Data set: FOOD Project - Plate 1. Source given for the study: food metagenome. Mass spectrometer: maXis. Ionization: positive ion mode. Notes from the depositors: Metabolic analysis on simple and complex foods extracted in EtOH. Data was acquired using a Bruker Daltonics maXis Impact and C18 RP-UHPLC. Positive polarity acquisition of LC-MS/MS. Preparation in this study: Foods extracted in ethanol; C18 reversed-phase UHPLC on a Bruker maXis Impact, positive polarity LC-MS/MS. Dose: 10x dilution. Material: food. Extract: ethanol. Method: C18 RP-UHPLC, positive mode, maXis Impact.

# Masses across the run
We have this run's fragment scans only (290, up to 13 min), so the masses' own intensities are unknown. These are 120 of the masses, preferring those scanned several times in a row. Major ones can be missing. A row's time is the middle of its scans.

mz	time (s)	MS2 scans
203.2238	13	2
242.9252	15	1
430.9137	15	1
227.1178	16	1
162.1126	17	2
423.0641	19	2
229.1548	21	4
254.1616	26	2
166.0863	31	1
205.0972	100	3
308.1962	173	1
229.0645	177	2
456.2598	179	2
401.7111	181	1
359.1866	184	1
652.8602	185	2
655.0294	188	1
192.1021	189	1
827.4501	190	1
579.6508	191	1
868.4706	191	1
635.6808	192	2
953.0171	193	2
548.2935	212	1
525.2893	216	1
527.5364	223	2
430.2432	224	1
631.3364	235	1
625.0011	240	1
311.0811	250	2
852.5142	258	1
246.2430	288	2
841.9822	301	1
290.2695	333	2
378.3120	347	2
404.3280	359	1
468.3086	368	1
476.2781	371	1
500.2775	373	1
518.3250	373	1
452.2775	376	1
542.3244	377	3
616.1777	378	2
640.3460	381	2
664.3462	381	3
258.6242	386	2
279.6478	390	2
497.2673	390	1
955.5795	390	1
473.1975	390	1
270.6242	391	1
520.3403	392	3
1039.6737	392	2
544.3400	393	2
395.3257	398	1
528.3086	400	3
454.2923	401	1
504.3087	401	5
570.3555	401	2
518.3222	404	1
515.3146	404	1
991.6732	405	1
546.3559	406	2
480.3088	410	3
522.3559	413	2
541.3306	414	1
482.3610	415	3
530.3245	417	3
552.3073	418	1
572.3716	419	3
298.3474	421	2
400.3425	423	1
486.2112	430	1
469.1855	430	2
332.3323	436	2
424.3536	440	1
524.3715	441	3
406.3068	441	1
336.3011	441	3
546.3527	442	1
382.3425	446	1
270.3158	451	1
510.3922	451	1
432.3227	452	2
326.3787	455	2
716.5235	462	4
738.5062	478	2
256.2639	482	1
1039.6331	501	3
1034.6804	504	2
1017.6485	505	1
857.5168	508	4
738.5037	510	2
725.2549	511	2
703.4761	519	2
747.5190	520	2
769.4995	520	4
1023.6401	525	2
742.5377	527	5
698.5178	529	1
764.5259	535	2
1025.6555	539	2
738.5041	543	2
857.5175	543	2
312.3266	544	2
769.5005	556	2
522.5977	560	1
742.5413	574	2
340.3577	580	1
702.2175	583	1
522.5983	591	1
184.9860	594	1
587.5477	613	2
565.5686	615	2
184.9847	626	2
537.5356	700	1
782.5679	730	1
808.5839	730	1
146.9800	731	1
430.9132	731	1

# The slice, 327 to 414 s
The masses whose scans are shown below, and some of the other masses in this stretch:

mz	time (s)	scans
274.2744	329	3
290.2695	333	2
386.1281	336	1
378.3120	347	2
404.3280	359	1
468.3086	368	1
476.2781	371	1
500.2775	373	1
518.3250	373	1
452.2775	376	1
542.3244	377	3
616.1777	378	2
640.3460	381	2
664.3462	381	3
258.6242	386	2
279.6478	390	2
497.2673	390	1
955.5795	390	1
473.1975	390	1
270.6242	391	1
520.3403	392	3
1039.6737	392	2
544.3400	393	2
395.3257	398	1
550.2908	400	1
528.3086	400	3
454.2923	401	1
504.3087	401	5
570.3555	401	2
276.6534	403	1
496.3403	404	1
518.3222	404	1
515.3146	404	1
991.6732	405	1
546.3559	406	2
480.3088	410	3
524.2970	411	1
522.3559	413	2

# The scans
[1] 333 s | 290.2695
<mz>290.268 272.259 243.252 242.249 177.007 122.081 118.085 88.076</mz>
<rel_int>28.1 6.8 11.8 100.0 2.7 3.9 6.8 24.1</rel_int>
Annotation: Tentative composition C16H36NO3+.

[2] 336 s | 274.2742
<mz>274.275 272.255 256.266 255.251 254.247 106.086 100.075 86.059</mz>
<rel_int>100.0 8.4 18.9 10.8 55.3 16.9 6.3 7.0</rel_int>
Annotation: The ion is C16H36NO2+.

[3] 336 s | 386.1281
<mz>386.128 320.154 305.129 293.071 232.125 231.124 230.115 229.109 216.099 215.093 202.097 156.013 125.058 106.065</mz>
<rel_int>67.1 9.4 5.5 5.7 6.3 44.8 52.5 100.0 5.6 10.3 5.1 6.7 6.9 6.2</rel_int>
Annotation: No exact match. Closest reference: Sulfapyrazole, Cc1cc(NS(=O)(=O)c2ccc(N)cc2)n(-c2ccccc2)n1 ([M+H]+ 329.1067), shifted by +57.0215 (+C2H3NO). 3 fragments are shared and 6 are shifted. So [M+H]+ of C18H19N5O3S. The scaffold is a hypothesis.
Fragment ions:
- m/z 386.128 precursor
- m/z 230.115 C12H14N4O+•
- m/z 229.109 C12H13N4O+
- m/z 215.093 C11H11N4O+
- m/z 202.097 C11H12N3O+
- m/z 106.065 C7H8N+

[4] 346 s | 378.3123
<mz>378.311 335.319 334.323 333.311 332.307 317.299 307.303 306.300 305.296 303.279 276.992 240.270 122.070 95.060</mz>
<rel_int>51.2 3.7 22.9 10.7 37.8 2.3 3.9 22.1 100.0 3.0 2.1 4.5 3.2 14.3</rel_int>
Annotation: C22H40N3O2+; most likely C22H39N3O2 as [M+H]+. No structure assigned.

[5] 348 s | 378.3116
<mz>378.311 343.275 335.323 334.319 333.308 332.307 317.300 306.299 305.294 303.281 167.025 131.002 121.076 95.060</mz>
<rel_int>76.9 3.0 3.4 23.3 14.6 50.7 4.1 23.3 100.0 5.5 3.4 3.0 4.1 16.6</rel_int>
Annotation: C22H40N3O2+; most likely C22H39N3O2 as [M+H]+. No structure assigned.
Chance of each structure for C22H39N3O2 [M+H]+:
- CCCCCCCCCCCCCCCC1NC(C(=O)O)Cc2[nH]cnc21 (in silico) (0.19)
- something else (0.81)
Fragment ions:
- m/z 378.311 precursor
- m/z 305.294 C20H37N2+ (C2H3NO2 lost)
- m/z 121.076 C7H9N2+
- m/z 95.060 C5H7N2+

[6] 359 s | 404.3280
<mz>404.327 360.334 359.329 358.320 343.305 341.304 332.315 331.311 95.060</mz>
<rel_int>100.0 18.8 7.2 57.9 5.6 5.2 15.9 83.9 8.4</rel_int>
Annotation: C24H42N3O2+; most likely C24H41N3O2 as [M+H]+. No structure assigned. Class: Carboxylic acids and derivatives.
Chance of each structure for C24H41N3O2 [M+H]+:
- CCCCCCCCC=CCCCCCCCC1NC(C(=O)O)Cc2[nH]cnc21 (in silico) (0.20)
- something else (0.80)
Fragment ions:
- m/z 404.327 precursor
- m/z 358.320 C23H40N3+ (CH2O2 lost)
- m/z 331.311 C22H39N2+ (C2H3NO2 lost)
- m/z 95.060 C5H7N2+

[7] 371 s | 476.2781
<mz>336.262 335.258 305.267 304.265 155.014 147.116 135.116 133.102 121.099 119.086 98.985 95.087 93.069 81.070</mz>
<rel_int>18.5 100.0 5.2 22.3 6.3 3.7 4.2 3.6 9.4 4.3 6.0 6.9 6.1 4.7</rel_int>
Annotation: LPE 18:3, C23H42NO7P, [M+H]+; lysophosphatidylethanolamine by its class-specific fragments.
Fragment ions:
- m/z 335.258 C21H35O3+
- m/z 135.116 C10H15+
- m/z 119.086 C9H11+
- m/z 93.069 C7H9+
- m/z 81.070 C6H9+

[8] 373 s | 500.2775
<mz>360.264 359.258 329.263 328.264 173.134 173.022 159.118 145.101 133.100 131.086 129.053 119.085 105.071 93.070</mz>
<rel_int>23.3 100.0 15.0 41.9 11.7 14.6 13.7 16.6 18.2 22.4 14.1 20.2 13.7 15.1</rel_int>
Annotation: Fragments are those of a lysophosphatidylethanolamine. Mass fits LPE 20:5, C25H42NO7P, as [M+H]+. The chain is known only by its carbons and double bonds.
Fragment ions:
- m/z 359.258 C23H35O3+
- m/z 328.264 C22H34NO+
- m/z 145.101 C11H13+
- m/z 133.100 C10H13+
- m/z 131.086 C10H11+
- m/z 129.053 C6H9O3+
- m/z 119.085 C9H11+
- m/z 93.070 C7H9+

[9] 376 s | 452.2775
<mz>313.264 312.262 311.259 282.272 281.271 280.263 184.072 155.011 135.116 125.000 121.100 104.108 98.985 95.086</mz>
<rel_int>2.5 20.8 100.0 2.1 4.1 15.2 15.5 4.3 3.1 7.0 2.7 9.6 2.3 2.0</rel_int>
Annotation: The ion is C21H43NO7P+. Class: Glycerophospholipids.
Fragment ions:
- m/z 311.259 C19H35O3+
- m/z 280.263 C18H34NO+
- m/z 184.072 C5H15NO4P+
- m/z 155.011 C3H8O5P+
- m/z 125.000 C2H6O4P+
- m/z 104.108 C5H14NO+

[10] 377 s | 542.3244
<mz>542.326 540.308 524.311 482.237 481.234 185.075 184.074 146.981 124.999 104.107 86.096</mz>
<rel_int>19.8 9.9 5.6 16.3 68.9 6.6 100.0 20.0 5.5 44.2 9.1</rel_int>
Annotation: A weak lead: LPC 20:5, C28H48NO7P, [M+H]+.

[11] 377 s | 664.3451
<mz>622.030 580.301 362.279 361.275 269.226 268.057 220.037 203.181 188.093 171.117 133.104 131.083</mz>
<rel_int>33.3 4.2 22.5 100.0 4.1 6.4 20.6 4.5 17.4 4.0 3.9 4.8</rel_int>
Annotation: C31H55NO12P+; most likely C31H54NO12P as [M+H]+. No structure assigned. Class: Glycerophospholipids.
Chance of each structure for C31H54NO12P [M+H]+:
- CCCCCC=CCC=CCC=CCC=CCCCC(=O)OC(CO)COP(=O)(O)OCCNCC1(O)OCC(O)C(O)C1O (in silico) (0.15)
- CCCCCC=CCC=CCC=CCC=CCCCC(=O)OCC(O)COP(=O)(O)OCCNCC1(O)OCC(O)C(O)C1O (in silico) (0.06)
- something else (0.79)
Fragment ions:
- m/z 580.301 C30H47NO8P+
- m/z 361.275 C26H35N+•
- m/z 269.226 C20H29+
- m/z 268.057 C8H15NO7P+
- m/z 220.037 C7H11NO5P+

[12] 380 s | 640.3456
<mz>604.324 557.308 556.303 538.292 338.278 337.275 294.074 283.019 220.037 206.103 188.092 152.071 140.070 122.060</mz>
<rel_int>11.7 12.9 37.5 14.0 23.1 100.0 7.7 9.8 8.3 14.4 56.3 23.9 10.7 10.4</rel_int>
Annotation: C29H55NO12P+; most likely C29H54NO12P as [M+H]+. No structure assigned. Class: Glycerophospholipids.
Chance of each structure for C29H54NO12P [M+H]+:
- CCCCCC=CCC=CCCCCCCCC(=O)OCC(O)COP(=O)(O)OCCNCC1(O)OCC(O)C(O)C1O (0.44)
- CCCCCC=CCC=CCCCCCCCC(=O)OC(CO)COP(=O)(O)OCCNCC1(O)OCC(O)C(O)C1O (0.27)
- Hexosyl LPE 18:2, CCCCCC=CCC=CCCCCCCCC(=O)OC(CO)COP(=O)(O)OCCNC1OC(CO)C(O)C(O)C1O (0.06)
- something else (0.23)
Fragment ions:
- m/z 604.324 C29H51NO10P+ (2 H2O lost)
- m/z 556.303 C28H47NO8P+
- m/z 538.292 C28H45NO7P+
- m/z 294.074 C10H17NO7P+
- m/z 220.037 C7H11NO5P+
- m/z 206.103 C8H16NO5+
- m/z 188.092 C8H14NO4+
- m/z 140.070 C7H10NO2+
- m/z 122.060 C7H8NO+

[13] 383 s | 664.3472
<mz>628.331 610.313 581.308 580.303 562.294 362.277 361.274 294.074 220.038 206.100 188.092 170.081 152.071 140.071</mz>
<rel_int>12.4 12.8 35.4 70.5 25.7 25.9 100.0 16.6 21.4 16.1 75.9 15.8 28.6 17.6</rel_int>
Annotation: C31H55NO12P+; most likely C31H54NO12P as [M+H]+. No structure assigned.
Chance of each structure for C31H54NO12P [M+H]+:
- CCCCCC=CCC=CCC=CCC=CCCCC(=O)OC(CO)COP(=O)(O)OCCNCC1(O)OCC(O)C(O)C1O (in silico) (0.13)
- CCCCCC=CCC=CCC=CCC=CCCCC(=O)OCC(O)COP(=O)(O)OCCNCC1(O)OCC(O)C(O)C1O (in silico) (0.06)
- something else (0.81)
Fragment ions:
- m/z 610.313 C31H49NO9P+ (3 H2O lost)
- m/z 581.308 C27H50O11P+ (C4H5NO lost)
- m/z 580.303 C30H47NO8P+
- m/z 361.274 C23H37O3+
- m/z 294.074 C10H17NO7P+
- m/z 188.092 C8H14NO4+
- m/z 170.081 C8H12NO3+
- m/z 152.071 C8H10NO2+

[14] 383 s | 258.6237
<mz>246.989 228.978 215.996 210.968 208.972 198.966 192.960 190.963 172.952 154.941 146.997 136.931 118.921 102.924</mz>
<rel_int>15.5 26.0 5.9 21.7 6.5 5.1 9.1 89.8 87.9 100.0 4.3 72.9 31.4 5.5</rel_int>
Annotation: Reads as inorganic or metal-containing ion.

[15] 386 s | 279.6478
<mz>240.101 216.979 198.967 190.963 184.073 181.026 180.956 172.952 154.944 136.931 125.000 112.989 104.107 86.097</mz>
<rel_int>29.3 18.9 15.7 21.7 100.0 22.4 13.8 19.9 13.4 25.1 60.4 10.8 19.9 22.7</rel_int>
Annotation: No formula scored well. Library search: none.

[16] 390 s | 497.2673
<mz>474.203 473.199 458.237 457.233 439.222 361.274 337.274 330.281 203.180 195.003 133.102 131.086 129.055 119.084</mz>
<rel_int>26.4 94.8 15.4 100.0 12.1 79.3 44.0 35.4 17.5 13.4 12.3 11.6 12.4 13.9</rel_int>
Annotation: Small ions: 129.055 C6H9O3+. No formula scored well. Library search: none.

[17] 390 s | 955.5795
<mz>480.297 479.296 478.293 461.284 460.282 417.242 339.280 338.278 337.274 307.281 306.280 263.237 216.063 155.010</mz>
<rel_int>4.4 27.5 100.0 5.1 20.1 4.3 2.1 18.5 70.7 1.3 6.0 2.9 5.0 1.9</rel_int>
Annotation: Tentative composition C46H89N2O14P2+. Class: Glycerophospholipids.
Fragment ions:
- m/z 337.274 C21H37O3+
- m/z 216.063 C5H15NO6P+

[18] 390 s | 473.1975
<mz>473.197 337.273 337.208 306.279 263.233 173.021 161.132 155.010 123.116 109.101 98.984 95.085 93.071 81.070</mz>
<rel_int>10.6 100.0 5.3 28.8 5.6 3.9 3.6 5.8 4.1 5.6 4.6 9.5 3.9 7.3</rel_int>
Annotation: Small ions: 109.101 C8H13+, 95.085 C7H11+, 81.070 C6H9+. No formula scored well. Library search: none.

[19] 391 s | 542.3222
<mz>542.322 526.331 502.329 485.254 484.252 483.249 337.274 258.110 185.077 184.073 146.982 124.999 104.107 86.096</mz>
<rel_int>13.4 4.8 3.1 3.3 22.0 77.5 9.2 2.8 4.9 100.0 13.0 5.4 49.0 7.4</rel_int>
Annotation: The ion is C26H50NNaO7P+.
Fragment ions:
- m/z 542.322 precursor
- m/z 483.249 C23H41NaO7P+ (C3H9N lost)
- m/z 337.274 C21H37O3+
- m/z 146.982 C2H5NaO4P+
- m/z 104.107 C5H14NO+
- m/z 86.096 C5H12N+

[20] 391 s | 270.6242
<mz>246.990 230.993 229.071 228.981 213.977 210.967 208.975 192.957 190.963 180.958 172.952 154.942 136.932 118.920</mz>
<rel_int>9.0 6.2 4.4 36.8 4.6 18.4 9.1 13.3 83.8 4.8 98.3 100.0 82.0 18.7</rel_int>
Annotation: Reads as inorganic or metal-containing ion.

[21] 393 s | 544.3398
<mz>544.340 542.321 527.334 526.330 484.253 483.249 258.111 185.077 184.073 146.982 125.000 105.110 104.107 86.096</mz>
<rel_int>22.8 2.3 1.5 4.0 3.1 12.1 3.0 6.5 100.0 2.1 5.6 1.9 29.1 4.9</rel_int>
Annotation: Likely the lipid LPC 20:4 (C28H50NO7P, [M+H]+).
Fragment ions:
- m/z 544.340 precursor
- m/z 526.330 C28H49NO6P+ (H2O lost)
- m/z 184.073 C5H15NO4P+
- m/z 125.000 C2H6O4P+
- m/z 104.107 C5H14NO+
- m/z 86.096 C5H12N+

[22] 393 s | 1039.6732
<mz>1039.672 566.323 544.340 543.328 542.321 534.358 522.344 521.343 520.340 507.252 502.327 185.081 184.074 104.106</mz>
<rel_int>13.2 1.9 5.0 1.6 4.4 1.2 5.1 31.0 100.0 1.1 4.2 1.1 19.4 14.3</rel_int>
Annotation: Tentative composition C52H101N2O14P2+. Much of the strong signal is not assigned to this ion.

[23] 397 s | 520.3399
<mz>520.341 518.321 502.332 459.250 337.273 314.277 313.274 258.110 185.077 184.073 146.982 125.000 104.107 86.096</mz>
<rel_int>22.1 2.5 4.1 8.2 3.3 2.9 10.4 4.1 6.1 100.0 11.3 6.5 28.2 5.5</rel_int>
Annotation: A weak lead: LPC 18:2, C26H50NO7P, [M+H]+.
Fragment ions:
- m/z 520.341 precursor
- m/z 313.274 C19H37O3+
- m/z 258.110 C8H21NO6P+
- m/z 184.073 C5H15NO4P+
- m/z 125.000 C2H6O4P+
- m/z 104.107 C5H14NO+
- m/z 86.096 C5H12N+

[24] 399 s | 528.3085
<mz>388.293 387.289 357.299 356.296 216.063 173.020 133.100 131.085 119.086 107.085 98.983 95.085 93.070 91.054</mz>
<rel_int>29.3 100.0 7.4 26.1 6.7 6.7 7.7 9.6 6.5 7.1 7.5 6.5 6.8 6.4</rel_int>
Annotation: Level 3: LPE 22:5 | C27H46NO7P | [M+H]+.
Fragment ions:
- m/z 387.289 C25H39O3+
- m/z 216.063 C5H15NO6P+
- m/z 173.020 C3H10O6P+
- m/z 133.100 C10H13+
- m/z 131.085 C10H11+
- m/z 119.086 C9H11+
- m/z 107.085 C8H11+
- m/z 98.983 H4O4P+
- m/z 95.085 C7H11+
- m/z 93.070 C7H9+
- m/z 91.054 C7H7+

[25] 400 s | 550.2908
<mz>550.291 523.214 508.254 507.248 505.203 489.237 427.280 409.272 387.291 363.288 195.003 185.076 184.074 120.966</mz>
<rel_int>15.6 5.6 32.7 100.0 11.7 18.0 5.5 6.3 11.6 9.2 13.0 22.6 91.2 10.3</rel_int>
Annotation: Comes out with scan 24, and the two masses fit one molecule, C27H46NO7P, as [M+H]+ there and [M+Na]+ here. So this ion is probably C27H46NNaO7P+.
Fragment ions:
- m/z 550.291 precursor
- m/z 507.248 C25H41NaO7P+ (C2H5N lost)
- m/z 489.237 C25H39NaO6P+ (C2H7NO lost)
- m/z 363.288 C23H39O3+
- m/z 195.003 C3H9NaO6P+

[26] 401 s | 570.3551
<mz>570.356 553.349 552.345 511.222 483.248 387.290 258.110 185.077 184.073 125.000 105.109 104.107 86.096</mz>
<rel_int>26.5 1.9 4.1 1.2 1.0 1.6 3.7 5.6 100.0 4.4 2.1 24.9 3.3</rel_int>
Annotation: Fragments are those of a lysophosphatidylcholine. Mass fits LPC 22:5, C30H52NO7P, as [M+H]+.
Fragment ions:
- m/z 570.356 precursor
- m/z 552.345 C30H51NO6P+ (H2O lost)
- m/z 184.073 C5H15NO4P+
- m/z 125.000 C2H6O4P+
- m/z 104.107 C5H14NO+

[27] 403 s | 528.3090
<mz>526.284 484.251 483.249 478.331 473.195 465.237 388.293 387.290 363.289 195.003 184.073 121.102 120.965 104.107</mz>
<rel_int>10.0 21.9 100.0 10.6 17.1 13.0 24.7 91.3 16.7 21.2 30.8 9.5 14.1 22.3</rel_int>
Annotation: Tentative composition C27H47NO7P+.

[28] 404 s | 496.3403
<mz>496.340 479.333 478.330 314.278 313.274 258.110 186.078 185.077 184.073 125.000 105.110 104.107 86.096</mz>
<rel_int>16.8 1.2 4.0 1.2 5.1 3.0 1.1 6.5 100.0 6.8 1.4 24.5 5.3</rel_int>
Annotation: Lipid: LPC 16:0 (C24H50NO7P, [M+H]+).
Fragment ions:
- m/z 496.340 precursor
- m/z 313.274 C19H37O3+
- m/z 184.073 C5H15NO4P+
- m/z 125.000 C2H6O4P+
- m/z 104.107 C5H14NO+
- m/z 86.096 C5H12N+

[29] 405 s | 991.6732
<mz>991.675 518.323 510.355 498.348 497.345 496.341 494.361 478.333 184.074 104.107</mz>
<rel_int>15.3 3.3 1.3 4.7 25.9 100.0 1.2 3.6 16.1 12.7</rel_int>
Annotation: Appears at about the same time as scan 28, and the two masses fit one molecule, C24H50NO7P, as [M+H]+ there and [2M+H]+ here. That would make the ion C48H101N2O14P2+.
Fragment ions:
- m/z 991.675 precursor
- m/z 496.341 C31H46NO4+
- m/z 184.074 C5H15NO4P+
- m/z 104.107 C5H14NO+

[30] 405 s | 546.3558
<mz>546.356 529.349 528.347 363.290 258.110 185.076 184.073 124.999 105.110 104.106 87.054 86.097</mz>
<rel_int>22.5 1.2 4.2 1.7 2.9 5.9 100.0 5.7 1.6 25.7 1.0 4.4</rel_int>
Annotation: LPC 20:3, C28H52NO7P, [M+H]+; lysophosphatidylcholine by its class-specific fragments.
Fragment ions:
- m/z 546.356 precursor
- m/z 184.073 C5H15NO4P+
- m/z 124.999 C2H6O4P+
- m/z 104.106 C5H14NO+
- m/z 86.097 C5H12N+

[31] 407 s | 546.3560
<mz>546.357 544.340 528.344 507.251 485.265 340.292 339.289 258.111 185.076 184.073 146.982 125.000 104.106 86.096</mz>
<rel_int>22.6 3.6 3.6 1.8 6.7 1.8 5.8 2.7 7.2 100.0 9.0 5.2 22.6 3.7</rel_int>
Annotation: Likely the lipid LPC 20:3 (C28H52NO7P, [M+H]+).
Fragment ions:
- m/z 546.357 precursor
- m/z 339.289 C21H39O3+
- m/z 184.073 C5H15NO4P+
- m/z 125.000 C2H6O4P+
- m/z 104.106 C5H14NO+

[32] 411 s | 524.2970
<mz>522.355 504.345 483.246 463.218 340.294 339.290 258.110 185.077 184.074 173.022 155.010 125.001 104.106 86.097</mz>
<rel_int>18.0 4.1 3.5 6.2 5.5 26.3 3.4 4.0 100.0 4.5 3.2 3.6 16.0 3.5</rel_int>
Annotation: [M+H]+ of LPS 18:1, C24H46NO9P.
Fragment ions:
- m/z 339.290 C21H39O3+
- m/z 184.074 C5H15NO4P+
- m/z 104.106 C5H14NO+

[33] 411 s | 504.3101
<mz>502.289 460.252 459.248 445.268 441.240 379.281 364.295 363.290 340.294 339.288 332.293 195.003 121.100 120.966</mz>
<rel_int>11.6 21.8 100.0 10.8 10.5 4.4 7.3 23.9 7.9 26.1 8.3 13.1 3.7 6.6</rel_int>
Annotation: The ion is C25H47NO7P+. Class: Glycerophospholipids. A better scan would help confirm this.
Fragment ions:
- m/z 459.248 C23H40O7P+ (C2H7N lost)
- m/z 441.240 C23H38O6P+
- m/z 363.290 C23H39O3+
- m/z 339.288 C21H39O3+
- m/z 332.293 C22H38NO+

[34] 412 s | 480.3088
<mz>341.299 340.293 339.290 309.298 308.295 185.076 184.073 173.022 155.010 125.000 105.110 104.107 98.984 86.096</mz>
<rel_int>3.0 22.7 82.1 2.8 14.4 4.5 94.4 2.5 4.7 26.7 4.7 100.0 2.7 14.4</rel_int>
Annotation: The ion is C23H47NO7P+. Class: Glycerophospholipids.
Fragment ions:
- m/z 339.290 C21H39O3+
- m/z 308.295 C20H38NO+
- m/z 184.073 C5H15NO4P+
- m/z 155.010 C3H8O5P+
- m/z 125.000 C2H6O4P+
- m/z 104.107 C5H14NO+
- m/z 86.096 C5H12N+

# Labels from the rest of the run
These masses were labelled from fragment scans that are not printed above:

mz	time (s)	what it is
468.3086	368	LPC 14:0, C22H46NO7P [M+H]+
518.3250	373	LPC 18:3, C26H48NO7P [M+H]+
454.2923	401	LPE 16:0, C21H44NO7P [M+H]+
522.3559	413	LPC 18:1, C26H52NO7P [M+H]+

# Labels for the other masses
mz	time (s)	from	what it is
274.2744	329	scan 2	probably C16H36NO2+
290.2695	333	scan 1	tentatively C16H36NO3+
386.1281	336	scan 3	probably C18H19N5O3S [M+H]+
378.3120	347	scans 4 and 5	probably C22H39N3O2 [M+H]+
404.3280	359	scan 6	probably C24H41N3O2 [M+H]+
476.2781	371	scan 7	LPE 18:3, C23H42NO7P [M+H]+
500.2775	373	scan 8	LPE 20:5, C25H42NO7P [M+H]+
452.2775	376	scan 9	C21H43NO7P+
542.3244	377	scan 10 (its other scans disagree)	tentatively LPC 20:5, C28H48NO7P [M+H]+
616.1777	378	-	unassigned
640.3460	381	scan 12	probably C29H54NO12P [M+H]+
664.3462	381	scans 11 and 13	probably C31H54NO12P [M+H]+
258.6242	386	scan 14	probably an inorganic or metal-containing ion
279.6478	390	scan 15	unassigned
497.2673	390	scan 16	unassigned
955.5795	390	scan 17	tentatively C46H89N2O14P2+
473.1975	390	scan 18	unassigned
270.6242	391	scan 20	probably an inorganic or metal-containing ion
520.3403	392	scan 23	tentatively LPC 18:2, C26H50NO7P [M+H]+
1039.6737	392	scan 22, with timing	probably [2M+H]+ of the molecule that gives 520.3403 (tentatively LPC 18:2)
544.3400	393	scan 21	likely LPC 20:4, C28H50NO7P [M+H]+
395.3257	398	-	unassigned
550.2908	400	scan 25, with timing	probably [M+Na]+ of the molecule that gives 528.3086 (LPE 22:5)
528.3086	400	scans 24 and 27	LPE 22:5, C27H46NO7P [M+H]+
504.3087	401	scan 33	probably C25H47NO7P+
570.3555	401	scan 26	LPC 22:5, C30H52NO7P [M+H]+
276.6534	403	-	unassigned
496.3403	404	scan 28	LPC 16:0, C24H50NO7P [M+H]+
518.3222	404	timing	probably [M+Na]+ of the molecule that gives 496.3403 (LPC 16:0)
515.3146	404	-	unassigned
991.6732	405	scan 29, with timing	probably [2M+H]+ of the molecule that gives 496.3403 (LPC 16:0)
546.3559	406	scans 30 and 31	LPC 20:3, C28H52NO7P [M+H]+
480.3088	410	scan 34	C23H47NO7P+
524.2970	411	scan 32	LPS 18:1, C24H46NO9P [M+H]+

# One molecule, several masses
- At 392 s, 2 masses probably come from one molecule, tentatively LPC 18:2 (C26H50NO7P): 520.3403 [M+H]+ and 1039.6737 [2M+H]+.
- At 400 s, 2 masses probably come from one molecule, LPE 22:5 (C27H46NO7P): 528.3086 [M+H]+ and 550.2908 [M+Na]+.
- At 404 s, 3 masses probably come from one molecule, LPC 16:0 (C24H50NO7P): 496.3403 [M+H]+, 518.3222 [M+Na]+ and 991.6732 [2M+H]+.